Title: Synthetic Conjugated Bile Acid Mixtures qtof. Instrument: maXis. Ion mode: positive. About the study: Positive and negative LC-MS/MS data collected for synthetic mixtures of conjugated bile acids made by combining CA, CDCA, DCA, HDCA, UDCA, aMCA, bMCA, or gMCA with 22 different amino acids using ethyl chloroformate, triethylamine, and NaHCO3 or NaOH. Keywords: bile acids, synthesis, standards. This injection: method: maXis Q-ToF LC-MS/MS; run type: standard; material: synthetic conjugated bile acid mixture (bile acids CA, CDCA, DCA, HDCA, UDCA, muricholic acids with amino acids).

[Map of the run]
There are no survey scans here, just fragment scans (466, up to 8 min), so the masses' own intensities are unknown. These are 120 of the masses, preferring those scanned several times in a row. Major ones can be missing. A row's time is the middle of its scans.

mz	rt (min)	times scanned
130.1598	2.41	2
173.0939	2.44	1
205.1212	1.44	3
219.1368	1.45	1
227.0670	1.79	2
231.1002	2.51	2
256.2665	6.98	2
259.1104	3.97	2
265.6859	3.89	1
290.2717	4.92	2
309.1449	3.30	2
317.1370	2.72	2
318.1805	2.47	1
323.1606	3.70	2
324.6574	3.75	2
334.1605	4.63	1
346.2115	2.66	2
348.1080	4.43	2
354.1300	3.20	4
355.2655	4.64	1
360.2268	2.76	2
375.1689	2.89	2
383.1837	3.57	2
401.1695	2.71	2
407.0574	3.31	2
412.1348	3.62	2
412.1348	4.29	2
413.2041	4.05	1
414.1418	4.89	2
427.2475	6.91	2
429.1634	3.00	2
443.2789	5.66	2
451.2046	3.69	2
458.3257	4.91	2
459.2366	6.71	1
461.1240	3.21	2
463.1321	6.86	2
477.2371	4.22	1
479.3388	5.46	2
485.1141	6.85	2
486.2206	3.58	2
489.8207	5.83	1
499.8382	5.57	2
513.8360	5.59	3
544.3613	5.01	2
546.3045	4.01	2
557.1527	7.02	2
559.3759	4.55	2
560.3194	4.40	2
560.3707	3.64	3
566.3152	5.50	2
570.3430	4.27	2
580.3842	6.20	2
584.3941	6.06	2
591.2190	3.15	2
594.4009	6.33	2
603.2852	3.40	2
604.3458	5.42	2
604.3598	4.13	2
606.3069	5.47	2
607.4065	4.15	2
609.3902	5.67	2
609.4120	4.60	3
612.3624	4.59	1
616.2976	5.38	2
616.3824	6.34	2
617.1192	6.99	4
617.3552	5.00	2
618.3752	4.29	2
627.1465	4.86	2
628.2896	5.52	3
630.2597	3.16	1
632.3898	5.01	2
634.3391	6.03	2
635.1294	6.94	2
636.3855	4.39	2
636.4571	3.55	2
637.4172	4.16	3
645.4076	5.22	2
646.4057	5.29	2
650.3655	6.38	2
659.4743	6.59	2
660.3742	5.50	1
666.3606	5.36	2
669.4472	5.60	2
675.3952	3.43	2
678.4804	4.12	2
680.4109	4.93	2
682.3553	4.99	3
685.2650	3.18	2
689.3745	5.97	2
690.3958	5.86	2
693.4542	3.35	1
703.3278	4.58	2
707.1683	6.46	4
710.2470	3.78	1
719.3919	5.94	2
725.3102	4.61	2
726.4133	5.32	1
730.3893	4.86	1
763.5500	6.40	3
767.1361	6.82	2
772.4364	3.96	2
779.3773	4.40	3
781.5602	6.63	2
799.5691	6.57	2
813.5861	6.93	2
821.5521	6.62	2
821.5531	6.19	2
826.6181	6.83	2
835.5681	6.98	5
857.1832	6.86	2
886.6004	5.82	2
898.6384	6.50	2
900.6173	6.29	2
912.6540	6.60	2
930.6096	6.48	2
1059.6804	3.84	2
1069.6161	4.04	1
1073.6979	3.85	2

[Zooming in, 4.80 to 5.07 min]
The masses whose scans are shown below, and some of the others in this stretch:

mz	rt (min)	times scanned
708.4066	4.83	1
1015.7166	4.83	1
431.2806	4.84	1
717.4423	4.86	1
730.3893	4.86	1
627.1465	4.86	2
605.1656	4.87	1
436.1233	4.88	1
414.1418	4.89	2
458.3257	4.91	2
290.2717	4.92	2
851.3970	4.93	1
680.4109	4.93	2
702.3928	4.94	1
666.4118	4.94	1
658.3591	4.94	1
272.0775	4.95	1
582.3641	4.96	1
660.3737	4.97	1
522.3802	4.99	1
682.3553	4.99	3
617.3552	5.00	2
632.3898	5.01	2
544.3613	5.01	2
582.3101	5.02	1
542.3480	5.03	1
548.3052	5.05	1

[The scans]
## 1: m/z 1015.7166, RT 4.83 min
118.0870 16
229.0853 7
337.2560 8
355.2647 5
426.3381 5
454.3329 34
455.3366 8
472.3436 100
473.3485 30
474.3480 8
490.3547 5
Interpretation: Composition C58H99N2O12+; not identified further.
Peaks:
  472.3436: C29H46NO4+
  454.3329: C29H44NO3+
  426.3381: C28H44NO2+
  337.2560: C24H33O+
  118.0870: C5H12NO2+
Candidates for C29H49NO6 [2M+H]+, with the chance of each:
  0.11 Val-gMCA, CC(C)C(NC(=O)CCC(C)C1CCC2C3C(O)C(O)C4CC(O)CCC4(C)C3CCC12C)C(=O)O (in silico)
  0.89 none of these

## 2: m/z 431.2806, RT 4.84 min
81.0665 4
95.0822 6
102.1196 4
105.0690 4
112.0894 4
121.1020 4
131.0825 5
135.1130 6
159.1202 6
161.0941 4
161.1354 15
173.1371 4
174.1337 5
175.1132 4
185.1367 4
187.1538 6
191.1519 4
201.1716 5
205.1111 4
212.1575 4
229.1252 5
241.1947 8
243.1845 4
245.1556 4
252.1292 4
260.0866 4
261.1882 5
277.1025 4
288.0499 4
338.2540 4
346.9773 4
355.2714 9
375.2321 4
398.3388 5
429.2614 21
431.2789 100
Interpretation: Best ion formula, uncertain: C24H40NaO5+. A better scan would help confirm this.

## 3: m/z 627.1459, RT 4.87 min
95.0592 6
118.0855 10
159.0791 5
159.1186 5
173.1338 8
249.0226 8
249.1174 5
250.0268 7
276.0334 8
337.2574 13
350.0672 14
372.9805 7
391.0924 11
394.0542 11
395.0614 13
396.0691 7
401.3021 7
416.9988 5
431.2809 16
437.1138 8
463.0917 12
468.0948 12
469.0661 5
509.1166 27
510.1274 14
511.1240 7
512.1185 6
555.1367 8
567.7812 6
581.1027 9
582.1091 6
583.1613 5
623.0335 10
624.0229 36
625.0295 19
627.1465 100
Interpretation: Losses from the precursor: CO2 to 583.1613, C2H6O to 581.1027. Small ions: 118.0855 C5H12NO2+. No confident formula. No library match.

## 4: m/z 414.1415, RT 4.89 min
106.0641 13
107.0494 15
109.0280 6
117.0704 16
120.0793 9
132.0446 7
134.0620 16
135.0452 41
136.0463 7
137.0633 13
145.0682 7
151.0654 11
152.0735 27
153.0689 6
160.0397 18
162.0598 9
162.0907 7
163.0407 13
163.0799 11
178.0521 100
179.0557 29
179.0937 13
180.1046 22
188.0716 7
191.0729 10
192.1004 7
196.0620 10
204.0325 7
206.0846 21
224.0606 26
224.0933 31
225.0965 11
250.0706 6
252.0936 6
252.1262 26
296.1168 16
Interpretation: Best ion formula, uncertain: C18H24NO10+.
Peaks:
  296.1168: C14H18NO6+ (C4H6O4 lost)
  252.1262: C13H18NO4+ (C5H6O6 lost)
  224.0933: C11H14NO4+ (C7H10O6 lost)
  206.0846: C11H12NO3+
  204.0325: C10H6NO4+
  196.0620: C9H10NO4+
  191.0729: C11H11O3+
  188.0716: C11H10NO2+
  180.1046: C10H14NO2+
  179.0937: C7H15O5+
  178.0521: C9H8NO3+
  163.0407: C9H7O3+
  162.0907: C10H12NO+
  160.0397: C9H6NO2+
  152.0735: C8H10NO2+
  135.0452: C8H7O2+
  134.0620: C8H8NO+
  132.0446: C8H6NO+
  117.0704: C9H9+
  109.0280: C6H5O2+
  107.0494: C7H7O+

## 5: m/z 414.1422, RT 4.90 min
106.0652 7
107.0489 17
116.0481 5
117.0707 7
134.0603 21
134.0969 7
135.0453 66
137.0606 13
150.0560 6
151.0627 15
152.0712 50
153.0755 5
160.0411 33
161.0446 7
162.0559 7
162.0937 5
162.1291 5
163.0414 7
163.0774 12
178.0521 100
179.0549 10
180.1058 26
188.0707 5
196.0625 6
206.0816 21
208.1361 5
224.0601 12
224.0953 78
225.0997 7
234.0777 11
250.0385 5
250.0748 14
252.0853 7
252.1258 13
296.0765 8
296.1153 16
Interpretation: Best ion formula, uncertain: C18H24NO10+.
Peaks:
  296.1153: C14H18NO6+ (C4H6O4 lost)
  296.0765: C13H14NO7+ (C5H10O3 lost)
  252.1258: C13H18NO4+ (C5H6O6 lost)
  250.0748: C12H12NO5+ (C6H12O5 lost)
  250.0385: C11H8NO6+ (C7H16O4 lost)
  234.0777: C12H12NO4+ (C6H12O6 lost)
  224.0953: C11H14NO4+ (C7H10O6 lost)
  208.1361: C12H18NO2+
  206.0816: C11H12NO3+
  196.0625: C9H10NO4+
  188.0707: C11H10NO2+
  178.0521: C9H8NO3+
  163.0774: C10H11O2+
  163.0414: C9H7O3+
  162.1291: C11H16N+
  162.0937: C10H12NO+
  162.0559: C9H8NO2+
  160.0411: C9H6NO2+
  152.0712: C8H10NO2+
  151.0627: C5H11O5+
  150.0560: C8H8NO2+
  137.0606: C8H9O2+
  135.0453: C8H7O2+
  134.0969: C9H12N+
  134.0603: C8H8NO+
  117.0707: C9H9+
  107.0489: C7H7O+
  106.0652: C7H8N+

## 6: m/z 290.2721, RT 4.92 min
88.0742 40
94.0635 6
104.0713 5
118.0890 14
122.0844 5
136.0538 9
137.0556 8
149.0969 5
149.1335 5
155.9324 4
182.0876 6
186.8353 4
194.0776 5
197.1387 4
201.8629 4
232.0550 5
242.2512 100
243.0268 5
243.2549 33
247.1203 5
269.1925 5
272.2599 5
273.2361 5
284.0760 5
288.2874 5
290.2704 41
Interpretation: Best ion formula, uncertain: C16H36NO3+.
Peaks:
  290.2704: C16H36NO3+ precursor
  272.2599: C16H34NO2+ (H2O lost)
  242.2512: C15H32NO+ (CH4O2 lost)
  149.1335: C11H17+
  118.0890: C5H12NO2+ (C11H24O lost)
  104.0713: C4H10NO2+ (C12H26O lost)
Candidates for C16H36NO3 [M]+, with the chance of each:
  0.43 dodecyl-hydroxy-bis(2-hydroxyethyl)azanium, CCCCCCCCCCCC[N+](O)(CCO)CCO
  0.57 none of these

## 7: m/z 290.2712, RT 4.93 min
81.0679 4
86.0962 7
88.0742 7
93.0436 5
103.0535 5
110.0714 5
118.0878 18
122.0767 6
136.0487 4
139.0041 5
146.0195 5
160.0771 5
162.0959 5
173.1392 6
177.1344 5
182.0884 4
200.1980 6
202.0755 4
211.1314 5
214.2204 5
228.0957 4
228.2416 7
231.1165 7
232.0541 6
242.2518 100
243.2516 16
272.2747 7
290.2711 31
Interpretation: Small ions: 118.0878 C5H12NO2+, 86.0962 C5H12N+. Ranked ion formulas (unconfirmed): C16H36NO3+, score 0.21. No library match.

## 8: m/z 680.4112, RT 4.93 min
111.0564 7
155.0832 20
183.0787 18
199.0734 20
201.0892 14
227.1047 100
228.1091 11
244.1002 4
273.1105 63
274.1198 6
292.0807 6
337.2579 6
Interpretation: Ranked ion formulas (unconfirmed): C33H63NO11P+, score 0.22. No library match.

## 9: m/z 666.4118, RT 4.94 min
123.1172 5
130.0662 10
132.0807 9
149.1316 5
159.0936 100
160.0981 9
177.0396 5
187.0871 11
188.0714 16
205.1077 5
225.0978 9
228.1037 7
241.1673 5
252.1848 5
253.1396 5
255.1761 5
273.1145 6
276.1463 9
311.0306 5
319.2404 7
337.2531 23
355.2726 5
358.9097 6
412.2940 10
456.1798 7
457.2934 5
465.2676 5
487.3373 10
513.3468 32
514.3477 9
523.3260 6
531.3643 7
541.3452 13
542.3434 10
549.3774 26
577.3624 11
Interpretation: Ranked ion formulas (unconfirmed): C36H61NO8P+, score 0.12. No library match.

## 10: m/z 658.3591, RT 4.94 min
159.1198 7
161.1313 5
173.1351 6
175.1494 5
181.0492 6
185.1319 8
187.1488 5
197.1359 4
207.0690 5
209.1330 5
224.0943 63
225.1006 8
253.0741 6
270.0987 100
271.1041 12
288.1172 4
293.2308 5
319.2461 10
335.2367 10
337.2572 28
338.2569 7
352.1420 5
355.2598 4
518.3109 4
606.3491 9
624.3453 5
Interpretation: Ranked ion formulas (unconfirmed): C36H52NO10+, score 0.23. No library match.

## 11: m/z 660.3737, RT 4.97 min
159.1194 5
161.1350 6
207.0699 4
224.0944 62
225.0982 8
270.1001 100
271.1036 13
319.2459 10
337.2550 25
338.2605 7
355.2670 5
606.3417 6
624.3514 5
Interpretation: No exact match. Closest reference: Val-gMCA, CC(C)C(NC(=O)CCC(C)C1CCC2C3C(O)C(O)C4CC(O)CCC4(C)C3CCC12C)C(=O)O ([M+H]+ 508.3633), shifted by +152.0110 (+C7H4O4). Likely C36H53NO10, observed as [M+H]+. The link is tentative.
Peaks:
  624.3514: C36H50NO8+ (2 H2O lost)
  606.3417: C36H48NO7+ (3 H2O lost)
  355.2670: C24H35O2+
  337.2550: C24H33O+
  319.2459: C24H31+
  270.1001: C12H16NO6+
  161.1350: C12H17+
  159.1194: C12H15+

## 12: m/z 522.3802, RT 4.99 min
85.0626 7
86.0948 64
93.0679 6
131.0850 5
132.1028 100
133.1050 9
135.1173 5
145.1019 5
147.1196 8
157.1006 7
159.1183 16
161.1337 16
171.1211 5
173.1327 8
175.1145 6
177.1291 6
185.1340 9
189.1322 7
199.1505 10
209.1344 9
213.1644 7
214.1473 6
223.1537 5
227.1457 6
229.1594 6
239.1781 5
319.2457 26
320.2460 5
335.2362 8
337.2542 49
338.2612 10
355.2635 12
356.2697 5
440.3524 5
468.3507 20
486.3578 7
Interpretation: Likely formula C30H51NO6 ([M+H]+, ion C30H52NO6+).

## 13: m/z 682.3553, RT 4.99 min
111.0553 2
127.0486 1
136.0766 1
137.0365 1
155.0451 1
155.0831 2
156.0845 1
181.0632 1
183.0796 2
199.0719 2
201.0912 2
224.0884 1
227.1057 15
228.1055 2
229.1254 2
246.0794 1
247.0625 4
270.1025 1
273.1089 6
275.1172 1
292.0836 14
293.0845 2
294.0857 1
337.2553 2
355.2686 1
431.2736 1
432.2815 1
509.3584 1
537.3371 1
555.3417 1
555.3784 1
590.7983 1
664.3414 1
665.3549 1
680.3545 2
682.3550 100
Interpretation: Elutes with scan 11, and the two masses fit one molecule, C36H53NO10, as [M+H]+ there and [M+Na]+ here. The ion is then C36H53NNaO10+.
Peaks:
  682.3550: C36H53NNaO10+ precursor
  432.2815: C25H38NO5+
  431.2736: C33H35+
  355.2686: C24H35O2+
  273.1089: C14H18NaO4+
  247.0625: C13H11O5+
  246.0794: C13H12NO4+
  229.1254: C15H17O2+
  228.1055: C14H14NO2+
  224.0884: C9H15NNaO4+
  183.0796: C11H12NaO+
  181.0632: C11H10NaO+
  136.0766: C8H10NO+

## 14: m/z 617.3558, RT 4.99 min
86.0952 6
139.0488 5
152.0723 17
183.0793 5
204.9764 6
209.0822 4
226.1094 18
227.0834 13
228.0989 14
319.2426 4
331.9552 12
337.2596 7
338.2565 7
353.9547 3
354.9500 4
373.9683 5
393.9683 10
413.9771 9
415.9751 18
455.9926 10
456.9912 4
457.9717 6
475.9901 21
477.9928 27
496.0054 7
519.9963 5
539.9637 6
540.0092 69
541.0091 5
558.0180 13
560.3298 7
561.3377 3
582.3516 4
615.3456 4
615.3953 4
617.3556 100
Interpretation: Best ion formula, uncertain: C35H50N2NaO6+. A better scan would help confirm this. Much of the strong signal is not assigned to this ion.

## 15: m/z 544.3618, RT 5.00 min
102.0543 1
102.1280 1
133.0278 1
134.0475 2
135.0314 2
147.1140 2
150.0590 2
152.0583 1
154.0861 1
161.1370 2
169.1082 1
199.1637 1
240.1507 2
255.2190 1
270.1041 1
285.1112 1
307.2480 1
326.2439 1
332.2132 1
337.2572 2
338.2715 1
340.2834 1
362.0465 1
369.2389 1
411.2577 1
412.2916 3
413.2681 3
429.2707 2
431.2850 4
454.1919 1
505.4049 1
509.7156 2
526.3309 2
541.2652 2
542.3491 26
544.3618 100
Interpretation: Appears at about the same time as scan 12, and together they fit one molecule, C30H51NO6, as [M+H]+ there and [M+Na]+ here. So this ion is probably C30H51NNaO6+.

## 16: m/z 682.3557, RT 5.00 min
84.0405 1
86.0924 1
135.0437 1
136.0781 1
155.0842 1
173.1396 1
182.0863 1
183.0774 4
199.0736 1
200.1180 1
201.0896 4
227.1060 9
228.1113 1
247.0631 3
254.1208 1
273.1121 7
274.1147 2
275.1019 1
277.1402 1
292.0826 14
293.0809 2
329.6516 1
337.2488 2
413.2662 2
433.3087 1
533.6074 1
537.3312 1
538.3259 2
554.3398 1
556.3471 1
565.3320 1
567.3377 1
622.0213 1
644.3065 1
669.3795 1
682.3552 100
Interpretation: Elutes with scan 11, and the two masses fit one molecule, C36H53NO10, as [M+H]+ there and [M+Na]+ here. That would make the ion C36H53NNaO10+.
Peaks:
  682.3552: C36H53NNaO10+ precursor
  538.3259: C32H44NO6+ (C4H9NaO4 lost)
  413.2662: C24H38NaO4+
  277.1402: C14H22NaO4+
  254.1208: C16H16NO2+
  247.0631: C13H11O5+
  201.0896: C11H14NaO2+
  199.0736: C11H12NaO2+
  183.0774: C11H12NaO+
  136.0781: C8H10NO+

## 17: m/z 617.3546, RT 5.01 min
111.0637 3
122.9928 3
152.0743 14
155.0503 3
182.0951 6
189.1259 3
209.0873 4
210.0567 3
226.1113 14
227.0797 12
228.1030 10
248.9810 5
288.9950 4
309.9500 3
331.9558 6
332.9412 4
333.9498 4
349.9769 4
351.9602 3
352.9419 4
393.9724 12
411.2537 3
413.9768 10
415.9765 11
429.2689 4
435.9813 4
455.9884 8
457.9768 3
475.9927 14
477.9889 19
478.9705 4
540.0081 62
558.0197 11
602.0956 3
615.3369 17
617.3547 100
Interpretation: Composition C35H50N2NaO6+; not identified further. A better scan would help confirm this.

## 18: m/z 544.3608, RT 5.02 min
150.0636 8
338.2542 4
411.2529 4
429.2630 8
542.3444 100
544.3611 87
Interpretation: Elutes with scan 12, and together they fit one molecule, C30H51NO6, as [M+H]+ there and [M+Na]+ here. The ion is then C30H51NNaO6+.

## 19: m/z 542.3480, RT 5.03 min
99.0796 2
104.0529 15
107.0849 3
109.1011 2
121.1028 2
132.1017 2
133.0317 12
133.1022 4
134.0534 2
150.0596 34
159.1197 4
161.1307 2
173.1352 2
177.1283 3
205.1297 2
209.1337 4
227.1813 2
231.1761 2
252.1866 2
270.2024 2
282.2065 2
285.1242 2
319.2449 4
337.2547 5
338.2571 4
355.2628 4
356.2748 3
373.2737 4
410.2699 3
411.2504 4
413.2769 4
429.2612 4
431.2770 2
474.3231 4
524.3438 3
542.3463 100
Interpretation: Small ions: 121.1028 C9H13+. Ranked ion formulas (unconfirmed): C29H52NO6S+, score 0.13. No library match.

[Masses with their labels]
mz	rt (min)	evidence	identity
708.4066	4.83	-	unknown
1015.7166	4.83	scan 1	C58H99N2O12+
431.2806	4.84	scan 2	tentatively C24H40NaO5+
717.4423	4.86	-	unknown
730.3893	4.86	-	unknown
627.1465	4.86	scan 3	unknown
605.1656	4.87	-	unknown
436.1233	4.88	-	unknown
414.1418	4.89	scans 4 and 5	tentatively C18H24NO10+
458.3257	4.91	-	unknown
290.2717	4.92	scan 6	tentatively C16H36NO3+
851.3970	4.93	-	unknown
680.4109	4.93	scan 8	unknown
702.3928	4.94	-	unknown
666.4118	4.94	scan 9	unknown
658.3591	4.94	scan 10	unknown
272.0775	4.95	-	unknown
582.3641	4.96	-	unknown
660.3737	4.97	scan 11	probably C36H53NO10 [M+H]+
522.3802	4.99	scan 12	probably C30H51NO6 [M+H]+
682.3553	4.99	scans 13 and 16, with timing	probably [M+Na]+ of the molecule that gives 660.3737 (C36H53NO10)
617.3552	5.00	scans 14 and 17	tentatively C35H50N2NaO6+ (the spectrum may be mixed)
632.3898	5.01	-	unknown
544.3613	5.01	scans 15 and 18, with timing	probably [M+Na]+ of the molecule that gives 522.3802 (C30H51NO6)
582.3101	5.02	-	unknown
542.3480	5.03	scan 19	unknown
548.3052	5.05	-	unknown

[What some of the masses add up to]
- At 4.97 min, 2 masses probably come from one molecule, C36H53NO10: 660.3737 [M+H]+ and 682.3553 [M+Na]+.
- At 4.99 min, 2 masses probably come from one molecule, C30H51NO6: 522.3802 [M+H]+ and 544.3613 [M+Na]+.